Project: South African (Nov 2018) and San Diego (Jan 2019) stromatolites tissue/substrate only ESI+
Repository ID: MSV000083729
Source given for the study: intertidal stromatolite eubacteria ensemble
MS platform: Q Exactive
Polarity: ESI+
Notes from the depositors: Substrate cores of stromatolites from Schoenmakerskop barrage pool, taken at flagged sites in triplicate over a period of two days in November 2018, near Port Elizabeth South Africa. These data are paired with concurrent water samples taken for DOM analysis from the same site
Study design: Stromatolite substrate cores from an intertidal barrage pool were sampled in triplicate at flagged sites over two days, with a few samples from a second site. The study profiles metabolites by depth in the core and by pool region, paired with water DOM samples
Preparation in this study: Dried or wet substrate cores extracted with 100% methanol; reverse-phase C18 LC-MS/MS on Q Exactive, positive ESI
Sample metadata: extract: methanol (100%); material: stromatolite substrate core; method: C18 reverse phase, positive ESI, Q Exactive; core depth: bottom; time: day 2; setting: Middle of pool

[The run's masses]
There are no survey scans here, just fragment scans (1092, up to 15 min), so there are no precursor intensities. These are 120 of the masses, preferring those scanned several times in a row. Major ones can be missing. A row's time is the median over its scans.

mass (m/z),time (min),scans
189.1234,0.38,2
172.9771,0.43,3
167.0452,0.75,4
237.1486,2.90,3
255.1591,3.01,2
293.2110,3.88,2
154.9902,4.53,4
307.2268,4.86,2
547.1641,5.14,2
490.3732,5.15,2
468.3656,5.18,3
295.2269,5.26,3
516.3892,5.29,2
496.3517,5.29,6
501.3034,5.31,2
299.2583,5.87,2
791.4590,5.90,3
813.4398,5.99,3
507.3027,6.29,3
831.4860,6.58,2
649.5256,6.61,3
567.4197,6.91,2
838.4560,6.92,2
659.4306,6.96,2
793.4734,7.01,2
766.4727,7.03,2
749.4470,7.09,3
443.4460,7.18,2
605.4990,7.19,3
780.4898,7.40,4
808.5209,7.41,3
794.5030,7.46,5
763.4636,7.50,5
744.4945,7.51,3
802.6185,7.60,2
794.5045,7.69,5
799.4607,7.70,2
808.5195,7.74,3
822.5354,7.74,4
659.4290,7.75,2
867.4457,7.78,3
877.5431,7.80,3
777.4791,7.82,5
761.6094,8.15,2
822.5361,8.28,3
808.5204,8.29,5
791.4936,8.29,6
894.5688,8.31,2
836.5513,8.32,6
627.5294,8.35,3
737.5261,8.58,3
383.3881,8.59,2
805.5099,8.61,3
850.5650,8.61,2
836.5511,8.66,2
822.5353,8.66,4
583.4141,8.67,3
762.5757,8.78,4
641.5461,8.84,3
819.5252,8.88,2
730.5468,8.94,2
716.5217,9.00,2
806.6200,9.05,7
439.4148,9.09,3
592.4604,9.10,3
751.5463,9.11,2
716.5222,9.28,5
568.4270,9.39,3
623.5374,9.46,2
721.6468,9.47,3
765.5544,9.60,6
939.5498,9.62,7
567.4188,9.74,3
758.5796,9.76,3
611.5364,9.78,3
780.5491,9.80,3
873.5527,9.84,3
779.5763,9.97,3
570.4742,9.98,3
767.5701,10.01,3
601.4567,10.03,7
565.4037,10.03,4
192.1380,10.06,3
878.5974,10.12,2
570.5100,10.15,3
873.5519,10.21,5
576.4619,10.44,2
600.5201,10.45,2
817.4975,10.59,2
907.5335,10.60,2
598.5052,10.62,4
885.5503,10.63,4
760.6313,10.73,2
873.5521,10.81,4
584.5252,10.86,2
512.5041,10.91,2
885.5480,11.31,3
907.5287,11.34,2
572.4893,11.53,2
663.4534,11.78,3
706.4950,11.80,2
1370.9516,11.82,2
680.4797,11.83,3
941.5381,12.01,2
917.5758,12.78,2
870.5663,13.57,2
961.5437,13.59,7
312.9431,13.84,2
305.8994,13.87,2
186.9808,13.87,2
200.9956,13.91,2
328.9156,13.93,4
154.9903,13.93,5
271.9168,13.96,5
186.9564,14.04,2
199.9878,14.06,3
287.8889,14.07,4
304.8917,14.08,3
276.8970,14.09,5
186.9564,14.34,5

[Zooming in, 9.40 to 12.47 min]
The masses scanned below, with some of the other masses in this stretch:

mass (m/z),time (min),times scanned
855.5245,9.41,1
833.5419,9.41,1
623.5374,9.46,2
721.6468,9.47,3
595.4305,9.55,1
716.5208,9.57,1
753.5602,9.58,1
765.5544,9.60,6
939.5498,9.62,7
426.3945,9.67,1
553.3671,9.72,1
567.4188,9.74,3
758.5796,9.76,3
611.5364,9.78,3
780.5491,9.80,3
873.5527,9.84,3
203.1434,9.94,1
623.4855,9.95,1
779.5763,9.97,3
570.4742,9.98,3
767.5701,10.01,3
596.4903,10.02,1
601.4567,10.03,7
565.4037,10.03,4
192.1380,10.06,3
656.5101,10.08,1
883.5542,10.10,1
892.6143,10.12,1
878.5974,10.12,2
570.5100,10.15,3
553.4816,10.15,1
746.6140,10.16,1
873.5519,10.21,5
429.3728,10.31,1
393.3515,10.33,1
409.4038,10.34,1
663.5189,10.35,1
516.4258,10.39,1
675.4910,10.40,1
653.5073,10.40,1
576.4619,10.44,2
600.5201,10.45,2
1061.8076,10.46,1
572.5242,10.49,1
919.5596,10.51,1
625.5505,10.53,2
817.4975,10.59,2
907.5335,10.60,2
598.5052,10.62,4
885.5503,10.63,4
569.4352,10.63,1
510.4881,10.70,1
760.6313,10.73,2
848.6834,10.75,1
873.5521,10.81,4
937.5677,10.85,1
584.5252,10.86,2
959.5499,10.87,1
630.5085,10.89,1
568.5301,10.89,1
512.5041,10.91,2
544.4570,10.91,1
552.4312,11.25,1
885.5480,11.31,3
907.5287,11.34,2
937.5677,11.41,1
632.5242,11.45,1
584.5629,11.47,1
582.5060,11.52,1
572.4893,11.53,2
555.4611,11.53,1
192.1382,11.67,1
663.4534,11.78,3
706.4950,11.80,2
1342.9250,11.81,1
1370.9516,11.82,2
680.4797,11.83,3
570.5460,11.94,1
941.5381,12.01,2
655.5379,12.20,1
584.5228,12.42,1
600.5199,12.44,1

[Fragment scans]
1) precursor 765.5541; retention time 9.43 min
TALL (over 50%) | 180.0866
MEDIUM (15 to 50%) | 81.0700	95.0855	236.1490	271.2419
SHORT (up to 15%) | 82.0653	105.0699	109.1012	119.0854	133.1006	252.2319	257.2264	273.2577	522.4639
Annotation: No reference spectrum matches. No confident formula. Low-mass fragments fit 133.1006 C10H13+, 109.1012 C8H13+, 105.0699 C8H9+, 95.0855 C7H11+, 81.0700 C6H9+.

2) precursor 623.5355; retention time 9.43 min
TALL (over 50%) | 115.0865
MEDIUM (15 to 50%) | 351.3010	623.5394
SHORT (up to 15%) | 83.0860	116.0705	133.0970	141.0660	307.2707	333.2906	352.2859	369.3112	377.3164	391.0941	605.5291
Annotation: Ion C37H71N2O5+, likely [M+H]+ of C37H70N2O5; structure open. Likely class: Carboxylic acids and derivatives.

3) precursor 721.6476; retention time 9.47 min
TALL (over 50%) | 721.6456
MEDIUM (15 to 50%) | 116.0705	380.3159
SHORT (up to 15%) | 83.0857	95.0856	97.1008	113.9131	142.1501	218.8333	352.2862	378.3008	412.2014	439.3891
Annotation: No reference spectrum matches. Tentative formulas, best first: C44H85N2O5+, score 0.10. Low-mass fragments fit 116.0705 C5H10NO2+, 97.1008 C7H13+, 95.0856 C7H11+, 83.0857 C6H11+.

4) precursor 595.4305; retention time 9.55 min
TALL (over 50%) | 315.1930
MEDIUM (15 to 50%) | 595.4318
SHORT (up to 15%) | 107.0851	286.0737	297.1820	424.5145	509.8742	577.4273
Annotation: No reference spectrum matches. Tentative formulas, best first: C33H59N2O7+, score 0.11.

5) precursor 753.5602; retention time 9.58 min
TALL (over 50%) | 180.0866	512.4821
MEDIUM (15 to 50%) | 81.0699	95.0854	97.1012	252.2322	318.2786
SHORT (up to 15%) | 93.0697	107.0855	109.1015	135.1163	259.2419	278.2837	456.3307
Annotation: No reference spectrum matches. Tentative formulas, best first: C42H77N2O9+, score 0.21. Low-mass fragments fit 135.1163 C10H15+, 97.1012 C7H13+, 95.0854 C7H11+, 93.0697 C7H9+, 81.0699 C6H9+.

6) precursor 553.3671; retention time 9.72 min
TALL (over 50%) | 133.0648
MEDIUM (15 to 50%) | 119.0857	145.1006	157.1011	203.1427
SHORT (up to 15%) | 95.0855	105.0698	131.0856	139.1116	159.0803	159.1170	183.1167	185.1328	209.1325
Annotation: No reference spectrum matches. Tentative formulas, best first: C38H49O3+, score 0.66. Low-mass fragments fit 157.1011 C12H13+, 145.1006 C11H13+, 131.0856 C10H11+, 119.0857 C9H11+, 105.0698 C8H9+.

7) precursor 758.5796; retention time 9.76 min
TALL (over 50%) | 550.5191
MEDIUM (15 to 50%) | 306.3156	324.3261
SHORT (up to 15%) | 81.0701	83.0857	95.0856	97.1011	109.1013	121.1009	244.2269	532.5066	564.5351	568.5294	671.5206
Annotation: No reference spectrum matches. Tentative formulas, best first: C42H80NO10+, score 0.77. If right, neutral C42H79NO10, [M+H]+. Low-mass fragments fit 95.0856 C7H11+, 81.0701 C6H9+.

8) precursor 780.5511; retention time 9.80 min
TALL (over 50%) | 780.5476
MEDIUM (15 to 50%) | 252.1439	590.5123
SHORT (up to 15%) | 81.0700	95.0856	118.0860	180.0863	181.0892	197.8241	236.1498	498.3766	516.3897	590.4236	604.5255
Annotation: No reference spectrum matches. No confident formula. Low-mass fragments fit 118.0860 C5H12NO2+, 95.0856 C7H11+, 81.0700 C6H9+.

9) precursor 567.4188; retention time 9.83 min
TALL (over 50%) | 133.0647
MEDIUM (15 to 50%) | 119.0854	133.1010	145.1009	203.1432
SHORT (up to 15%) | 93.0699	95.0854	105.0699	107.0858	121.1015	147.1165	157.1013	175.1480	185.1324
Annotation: Ion C40H55O2+, likely [M+H]+ of C40H54O2; structure open. Likely class: Prenol lipids.
Candidates for C40H54O2 [M+H]+, with the chance of each:
  3'-Hydroxyechinenone, CC(C=CC=C(C)C=CC1=C(C)CC(O)CC1(C)C)=CC=CC=C(C)C=CC=C(C)C=CC1=C(C)C(=O)CCC1(C)C, p=17%
  4'-hydroxyechinenone, CC(C=CC=C(C)C=CC1=C(C)C(=O)CCC1(C)C)=CC=CC=C(C)C=CC=C(C)C=CC1=C(C)C(O)CCC1(C)C, p=10%
  CC(C=CC=C(C)C=CC1=C(C)C(=O)CCC1(C)C)=CC=CC=C(C)C=CC=C(C)C=CC1=C(C)CCC(O)C1(C)C, p=4%
  none of these, p=69%

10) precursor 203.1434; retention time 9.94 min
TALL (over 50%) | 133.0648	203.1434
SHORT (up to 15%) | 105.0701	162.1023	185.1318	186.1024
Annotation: The ion is C14H19O+.

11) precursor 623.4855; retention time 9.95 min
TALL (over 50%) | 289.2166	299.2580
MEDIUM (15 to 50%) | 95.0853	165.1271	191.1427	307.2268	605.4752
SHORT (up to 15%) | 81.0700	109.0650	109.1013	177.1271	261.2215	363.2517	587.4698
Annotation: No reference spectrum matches. Tentative formulas, best first: C37H67O7+, score 0.60; C35H68NaO7+, score 0.33. If right, neutral C37H66O7, [M+H]+. Precursor loses H2O to 605.4752. Low-mass fragments fit 109.1013 C8H13+, 109.0650 C7H9O+, 95.0853 C7H11+, 81.0700 C6H9+.

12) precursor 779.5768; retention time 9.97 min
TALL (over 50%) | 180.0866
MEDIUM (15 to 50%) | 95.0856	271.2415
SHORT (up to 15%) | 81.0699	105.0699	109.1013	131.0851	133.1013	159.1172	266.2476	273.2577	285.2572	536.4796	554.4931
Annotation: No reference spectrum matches. No confident formula. Low-mass fragments fit 131.0851 C10H11+, 109.1013 C8H13+, 105.0699 C8H9+, 95.0856 C7H11+, 81.0699 C6H9+.

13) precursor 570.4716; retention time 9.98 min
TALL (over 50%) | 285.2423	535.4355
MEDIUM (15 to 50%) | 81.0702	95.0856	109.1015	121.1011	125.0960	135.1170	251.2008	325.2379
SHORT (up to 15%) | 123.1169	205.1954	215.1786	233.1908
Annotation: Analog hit: DG 30:1 | [M+NH4]+ | delta +13.9793 | +O -H2. Formula C33H60O6, [M+NH4]+. The formula is firmer than the structure.

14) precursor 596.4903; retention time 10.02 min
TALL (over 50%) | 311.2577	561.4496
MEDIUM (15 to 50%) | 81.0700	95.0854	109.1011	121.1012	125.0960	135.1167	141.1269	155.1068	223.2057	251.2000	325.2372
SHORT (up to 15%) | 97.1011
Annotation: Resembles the [M+NH4]+ spectrum of DG 31:2 (m/z 568.4936); the precursor differs by +CO. So [M+NH4]+ of C35H62O6. Treat the relationship as a lead only.

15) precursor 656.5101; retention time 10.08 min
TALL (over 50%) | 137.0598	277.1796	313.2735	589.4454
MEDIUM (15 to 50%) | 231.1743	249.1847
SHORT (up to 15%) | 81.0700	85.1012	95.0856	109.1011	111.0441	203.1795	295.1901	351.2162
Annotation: Ion C37H70NO8+, likely [M+NH4]+ of C37H66O8; structure open.

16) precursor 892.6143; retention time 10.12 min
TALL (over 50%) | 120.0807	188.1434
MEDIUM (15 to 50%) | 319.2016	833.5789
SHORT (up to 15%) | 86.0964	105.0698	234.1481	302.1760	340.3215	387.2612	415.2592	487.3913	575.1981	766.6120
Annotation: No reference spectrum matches. No confident formula. Low-mass fragments fit 120.0807 C8H10N+, 105.0698 C8H9+, 86.0964 C5H12N+.

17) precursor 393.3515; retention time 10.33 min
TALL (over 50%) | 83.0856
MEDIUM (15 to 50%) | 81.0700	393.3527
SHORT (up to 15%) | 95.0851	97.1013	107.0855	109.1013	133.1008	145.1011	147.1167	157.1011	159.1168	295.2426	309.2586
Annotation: Tentative composition C29H45+.
Candidates, with the chance of each:
  7alpha-Hydroxystigmasterol, CCC(C=CC(C)C1CCC2C3C(O)C=C4CC(O)CCC4(C)C3CCC12C)C(C)C as [M+H-2H2O]+, p=8%
  CCC(C=CC(C)C1CCC2C3C=CC4=CC=CCC4(C)C3CCC12C)C(C)C as [M+H]+, p=5%
  CCC(C=CC(C)C1CCC2C3CC=C4CC(O)CC(O)C4(C)C3CCC12C)C(C)C as [M+H-2H2O]+, p=5%
  none of these, p=82%

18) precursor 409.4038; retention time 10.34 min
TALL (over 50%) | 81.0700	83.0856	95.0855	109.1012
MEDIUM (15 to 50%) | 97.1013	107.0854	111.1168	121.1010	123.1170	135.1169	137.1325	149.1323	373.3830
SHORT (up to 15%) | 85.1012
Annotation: Ion C27H53O2+, likely [M+H]+ of C27H52O2; structure open.

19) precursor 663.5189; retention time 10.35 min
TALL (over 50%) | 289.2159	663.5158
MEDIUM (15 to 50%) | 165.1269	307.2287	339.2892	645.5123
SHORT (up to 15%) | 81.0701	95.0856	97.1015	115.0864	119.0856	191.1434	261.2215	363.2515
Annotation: Tentative composition C40H71O7+.

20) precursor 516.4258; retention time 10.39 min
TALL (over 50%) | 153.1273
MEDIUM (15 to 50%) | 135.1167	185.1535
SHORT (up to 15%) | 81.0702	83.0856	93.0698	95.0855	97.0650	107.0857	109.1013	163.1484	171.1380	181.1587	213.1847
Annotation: Ion C29H58NO6+, likely [M+NH4]+ of C29H54O6; structure open. Likely class: Fatty Acyls.

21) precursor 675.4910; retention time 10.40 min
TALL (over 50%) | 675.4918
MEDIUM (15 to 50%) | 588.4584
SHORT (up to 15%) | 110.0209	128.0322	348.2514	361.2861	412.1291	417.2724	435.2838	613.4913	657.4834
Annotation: Ion C37H68N2NaO7+, likely [M+Na]+ of C37H68N2O7; structure open. Likely class: Carboxylic acids and derivatives.
Candidates for C37H68N2O7 [M+Na]+, with the chance of each:
  CC(C)CCCCCCCC=CCCC(=O)OC(CCCCCCCCCCCC(C)C)CC(=O)NCC(=O)NC(CO)C(=O)O, p=48%
  CCCCCC=CCCCCCCCC(=O)OC(CCCCCCCC)CCCCCCCC(=O)NCC(=O)NC(CO)C(=O)O, p=12%
  none of these, p=40%

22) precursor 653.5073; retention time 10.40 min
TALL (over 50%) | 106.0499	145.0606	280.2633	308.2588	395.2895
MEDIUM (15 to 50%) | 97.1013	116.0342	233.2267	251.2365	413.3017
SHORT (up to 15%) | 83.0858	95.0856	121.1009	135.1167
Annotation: Elutes with scan 21, and together they fit one molecule, C37H68N2O7, as [M+Na]+ there and [M+H]+ here. [M+H]+ of C37H68N2O7; a weak lead is CCCCCC=CCCCCCCCC(=O)OC(CCCCCCCC)CCCCCCCC(=O)NCC(=O)NC(CO)C(=O)O or something close to it. Likely class: Carboxylic acids and derivatives.

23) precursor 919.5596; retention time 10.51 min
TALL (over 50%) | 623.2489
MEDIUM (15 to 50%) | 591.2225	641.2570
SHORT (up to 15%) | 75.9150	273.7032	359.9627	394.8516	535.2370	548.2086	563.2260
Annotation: Ion C55H75N4O8+, likely [M+H]+ of C55H74N4O8; structure open. Likely class: Tetrapyrroles and derivatives.

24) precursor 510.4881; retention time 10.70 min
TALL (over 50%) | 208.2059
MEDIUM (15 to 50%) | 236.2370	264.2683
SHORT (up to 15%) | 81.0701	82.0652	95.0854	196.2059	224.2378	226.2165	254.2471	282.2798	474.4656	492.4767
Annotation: Lipid Cer 32:1;O2 (C32H63NO3, [M+H]+); chains and positions are not fixed.

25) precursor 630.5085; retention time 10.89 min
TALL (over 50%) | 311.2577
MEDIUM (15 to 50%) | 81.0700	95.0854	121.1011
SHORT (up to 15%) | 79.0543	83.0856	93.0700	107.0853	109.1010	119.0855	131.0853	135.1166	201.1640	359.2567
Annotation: Lipid: DG 16:1_20:5 (C39H64O5, [M+NH4]+).

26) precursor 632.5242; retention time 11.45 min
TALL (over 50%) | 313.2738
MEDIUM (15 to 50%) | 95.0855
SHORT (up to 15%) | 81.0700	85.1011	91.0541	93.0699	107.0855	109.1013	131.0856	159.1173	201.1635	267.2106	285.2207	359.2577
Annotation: Ion C39H70NO5+, likely [M+NH4]+ of C39H66O5; structure open. Likely class: Glycerolipids.

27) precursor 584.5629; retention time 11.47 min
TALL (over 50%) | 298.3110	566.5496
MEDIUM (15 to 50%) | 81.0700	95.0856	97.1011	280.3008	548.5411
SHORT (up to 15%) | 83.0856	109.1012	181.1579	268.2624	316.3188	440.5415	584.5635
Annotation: Ion C36H74NO4+, likely [M+H]+ of C36H73NO4; structure open. Likely class: Sphingolipids.

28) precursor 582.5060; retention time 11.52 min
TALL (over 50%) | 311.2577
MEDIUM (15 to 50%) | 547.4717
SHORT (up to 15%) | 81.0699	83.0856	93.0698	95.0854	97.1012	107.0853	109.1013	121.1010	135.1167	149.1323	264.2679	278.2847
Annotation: [M+NH4]+ of DG 16:1_16:1, C35H64O5 (rule-based lipid annotation).

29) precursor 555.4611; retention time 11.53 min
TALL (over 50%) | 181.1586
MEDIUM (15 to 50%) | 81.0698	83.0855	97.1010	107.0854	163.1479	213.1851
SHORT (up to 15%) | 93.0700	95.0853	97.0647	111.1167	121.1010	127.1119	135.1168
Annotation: Tentative composition C33H63O6+.

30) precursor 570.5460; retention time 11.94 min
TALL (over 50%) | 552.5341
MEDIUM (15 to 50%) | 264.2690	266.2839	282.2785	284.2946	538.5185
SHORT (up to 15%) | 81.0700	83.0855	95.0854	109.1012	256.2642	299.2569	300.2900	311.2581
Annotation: Ion C35H72NO4+, likely [M+H]+ of C35H71NO4; structure open. Likely class: Sphingolipids.

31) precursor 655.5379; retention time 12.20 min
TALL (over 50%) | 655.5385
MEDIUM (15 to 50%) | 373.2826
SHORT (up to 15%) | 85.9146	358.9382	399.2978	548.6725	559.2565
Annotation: Tentative composition C39H72N2NaO4+.

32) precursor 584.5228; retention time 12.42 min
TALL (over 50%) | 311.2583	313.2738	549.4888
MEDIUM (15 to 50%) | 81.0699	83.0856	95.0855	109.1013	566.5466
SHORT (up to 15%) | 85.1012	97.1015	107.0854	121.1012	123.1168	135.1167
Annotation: Fragments are those of a diacylglycerol. Mass fits DG 16:0_16:1, C35H66O5, as [M+NH4]+.

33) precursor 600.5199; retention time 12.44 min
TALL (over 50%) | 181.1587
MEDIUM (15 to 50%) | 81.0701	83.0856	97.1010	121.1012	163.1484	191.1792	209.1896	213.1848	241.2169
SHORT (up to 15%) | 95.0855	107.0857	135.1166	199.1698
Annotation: Best formula C35H66O6 as [M+NH4]+; not identified further.

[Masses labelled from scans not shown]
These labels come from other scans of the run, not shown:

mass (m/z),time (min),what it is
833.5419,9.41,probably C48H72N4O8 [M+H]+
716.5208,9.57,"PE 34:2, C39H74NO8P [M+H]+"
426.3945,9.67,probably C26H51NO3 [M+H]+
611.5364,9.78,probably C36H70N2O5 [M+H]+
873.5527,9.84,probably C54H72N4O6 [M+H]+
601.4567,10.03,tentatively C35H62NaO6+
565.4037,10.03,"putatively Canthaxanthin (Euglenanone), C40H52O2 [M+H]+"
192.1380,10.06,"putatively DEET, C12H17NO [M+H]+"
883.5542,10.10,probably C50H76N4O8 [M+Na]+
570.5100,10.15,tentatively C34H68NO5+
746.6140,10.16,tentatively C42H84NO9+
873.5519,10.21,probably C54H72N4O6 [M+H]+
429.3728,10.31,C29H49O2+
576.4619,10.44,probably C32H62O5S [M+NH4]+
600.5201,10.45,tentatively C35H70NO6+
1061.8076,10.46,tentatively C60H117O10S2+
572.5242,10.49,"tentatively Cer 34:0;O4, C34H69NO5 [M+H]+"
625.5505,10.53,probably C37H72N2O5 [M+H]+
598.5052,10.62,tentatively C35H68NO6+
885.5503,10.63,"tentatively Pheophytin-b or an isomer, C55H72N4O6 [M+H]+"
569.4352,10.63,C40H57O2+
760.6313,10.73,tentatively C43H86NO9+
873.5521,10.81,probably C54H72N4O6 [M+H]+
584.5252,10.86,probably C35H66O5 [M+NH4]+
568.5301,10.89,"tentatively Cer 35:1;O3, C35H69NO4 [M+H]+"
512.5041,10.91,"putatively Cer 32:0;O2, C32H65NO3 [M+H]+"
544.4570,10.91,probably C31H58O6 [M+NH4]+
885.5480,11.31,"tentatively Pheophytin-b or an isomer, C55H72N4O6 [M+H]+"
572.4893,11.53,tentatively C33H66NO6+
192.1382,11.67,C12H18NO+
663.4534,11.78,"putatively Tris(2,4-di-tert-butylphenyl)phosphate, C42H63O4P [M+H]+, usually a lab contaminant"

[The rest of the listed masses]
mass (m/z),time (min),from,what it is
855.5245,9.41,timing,probably [M+Na]+ of the molecule that gives 833.5419 (C48H72N4O8)
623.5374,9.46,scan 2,probably C37H70N2O5 [M+H]+
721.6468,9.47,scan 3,not assigned
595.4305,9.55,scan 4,not assigned
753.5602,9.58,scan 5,not assigned
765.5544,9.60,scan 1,not assigned
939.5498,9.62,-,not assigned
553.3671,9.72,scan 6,not assigned
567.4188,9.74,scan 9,probably C40H54O2 [M+H]+
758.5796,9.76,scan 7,not assigned
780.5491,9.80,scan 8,not assigned
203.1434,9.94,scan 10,C14H19O+
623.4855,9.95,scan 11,not assigned
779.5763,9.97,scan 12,not assigned
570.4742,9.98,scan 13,probably C33H60O6 [M+NH4]+
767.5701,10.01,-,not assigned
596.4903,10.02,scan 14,probably C35H62O6 [M+NH4]+
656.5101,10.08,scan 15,probably C37H66O8 [M+NH4]+
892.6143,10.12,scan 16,not assigned
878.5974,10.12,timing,probably [M+NH4]+ of the molecule that gives 883.5542 (C50H76N4O8)
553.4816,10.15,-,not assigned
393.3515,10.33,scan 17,tentatively C29H45+
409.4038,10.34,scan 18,probably C27H52O2 [M+H]+
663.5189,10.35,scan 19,tentatively C40H71O7+
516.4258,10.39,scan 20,probably C29H54O6 [M+NH4]+
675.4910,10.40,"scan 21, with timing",probably [M+Na]+ of the molecule that gives 653.5073 (C37H68N2O7)
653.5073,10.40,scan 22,"tentatively CCCCCC=CCCCCCCCC(=O)OC(CCCCCCCC)CCCCCCCC(=O)NCC(=O)NC(CO)C(=O)O or an isomer, C37H68N2O7 [M+H]+"
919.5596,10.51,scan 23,probably C55H74N4O8 [M+H]+
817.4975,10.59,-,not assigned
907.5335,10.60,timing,probably [M+Na]+ of the molecule that gives 885.5503 (tentatively Pheophytin-b or an isomer)
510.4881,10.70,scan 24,"Cer 32:1;O2, C32H63NO3 [M+H]+"
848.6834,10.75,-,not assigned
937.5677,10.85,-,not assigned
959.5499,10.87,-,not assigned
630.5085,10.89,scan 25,"DG 16:1_20:5, C39H64O5 [M+NH4]+"
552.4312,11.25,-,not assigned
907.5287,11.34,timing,probably [M+Na]+ of the molecule that gives 885.5480 (tentatively Pheophytin-b or an isomer)
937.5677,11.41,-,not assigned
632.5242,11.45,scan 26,probably C39H66O5 [M+NH4]+
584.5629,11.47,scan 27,probably C36H73NO4 [M+H]+
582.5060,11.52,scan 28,"DG 16:1_16:1, C35H64O5 [M+NH4]+"
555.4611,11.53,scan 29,tentatively C33H63O6+
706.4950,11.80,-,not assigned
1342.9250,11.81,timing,"probably [2M+NH4]+ of the molecule that gives 663.4534 (putatively Tris(2,4-di-tert-butylphenyl)phosphate), usually a lab contaminant"
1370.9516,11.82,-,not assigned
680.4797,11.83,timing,"probably [M+NH4]+ of the molecule that gives 663.4534 (putatively Tris(2,4-di-tert-butylphenyl)phosphate), usually a lab contaminant"
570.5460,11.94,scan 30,probably C35H71NO4 [M+H]+
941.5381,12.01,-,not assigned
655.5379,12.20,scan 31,tentatively C39H72N2NaO4+
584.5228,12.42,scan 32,"DG 16:0_16:1, C35H66O5 [M+NH4]+"
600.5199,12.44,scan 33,probably C35H66O6 [M+NH4]+

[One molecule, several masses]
- At 9.41 min, 2 masses probably come from one molecule, C48H72N4O8: 833.5419 [M+H]+ and 855.5245 [M+Na]+.
- At 10.10 min, 2 masses probably come from one molecule, C50H76N4O8: 883.5542 [M+Na]+ and 878.5974 [M+NH4]+.
- At 10.40 min, 2 masses probably come from one molecule, tentatively CCCCCC=CCCCCCCCC(=O)OC(CCCCCCCC)CCCCCCCC(=O)NCC(=O)NC(CO)C(=O)O or an isomer (C37H68N2O7): 653.5073 [M+H]+ and 675.4910 [M+Na]+.
- At 10.63 min, 2 masses probably come from one molecule, tentatively Pheophytin-b or an isomer (C55H72N4O6): 885.5503 [M+H]+ and 907.5335 [M+Na]+.
- At 11.31 min, 2 masses probably come from one molecule, tentatively Pheophytin-b or an isomer (C55H72N4O6): 885.5480 [M+H]+ and 907.5287 [M+Na]+.
- At 11.78 min, 3 masses probably come from one molecule, putatively Tris(2,4-di-tert-butylphenyl)phosphate (C42H63O4P), usually a lab contaminant: 663.4534 [M+H]+, 680.4797 [M+NH4]+ and 1342.9250 [2M+NH4]+.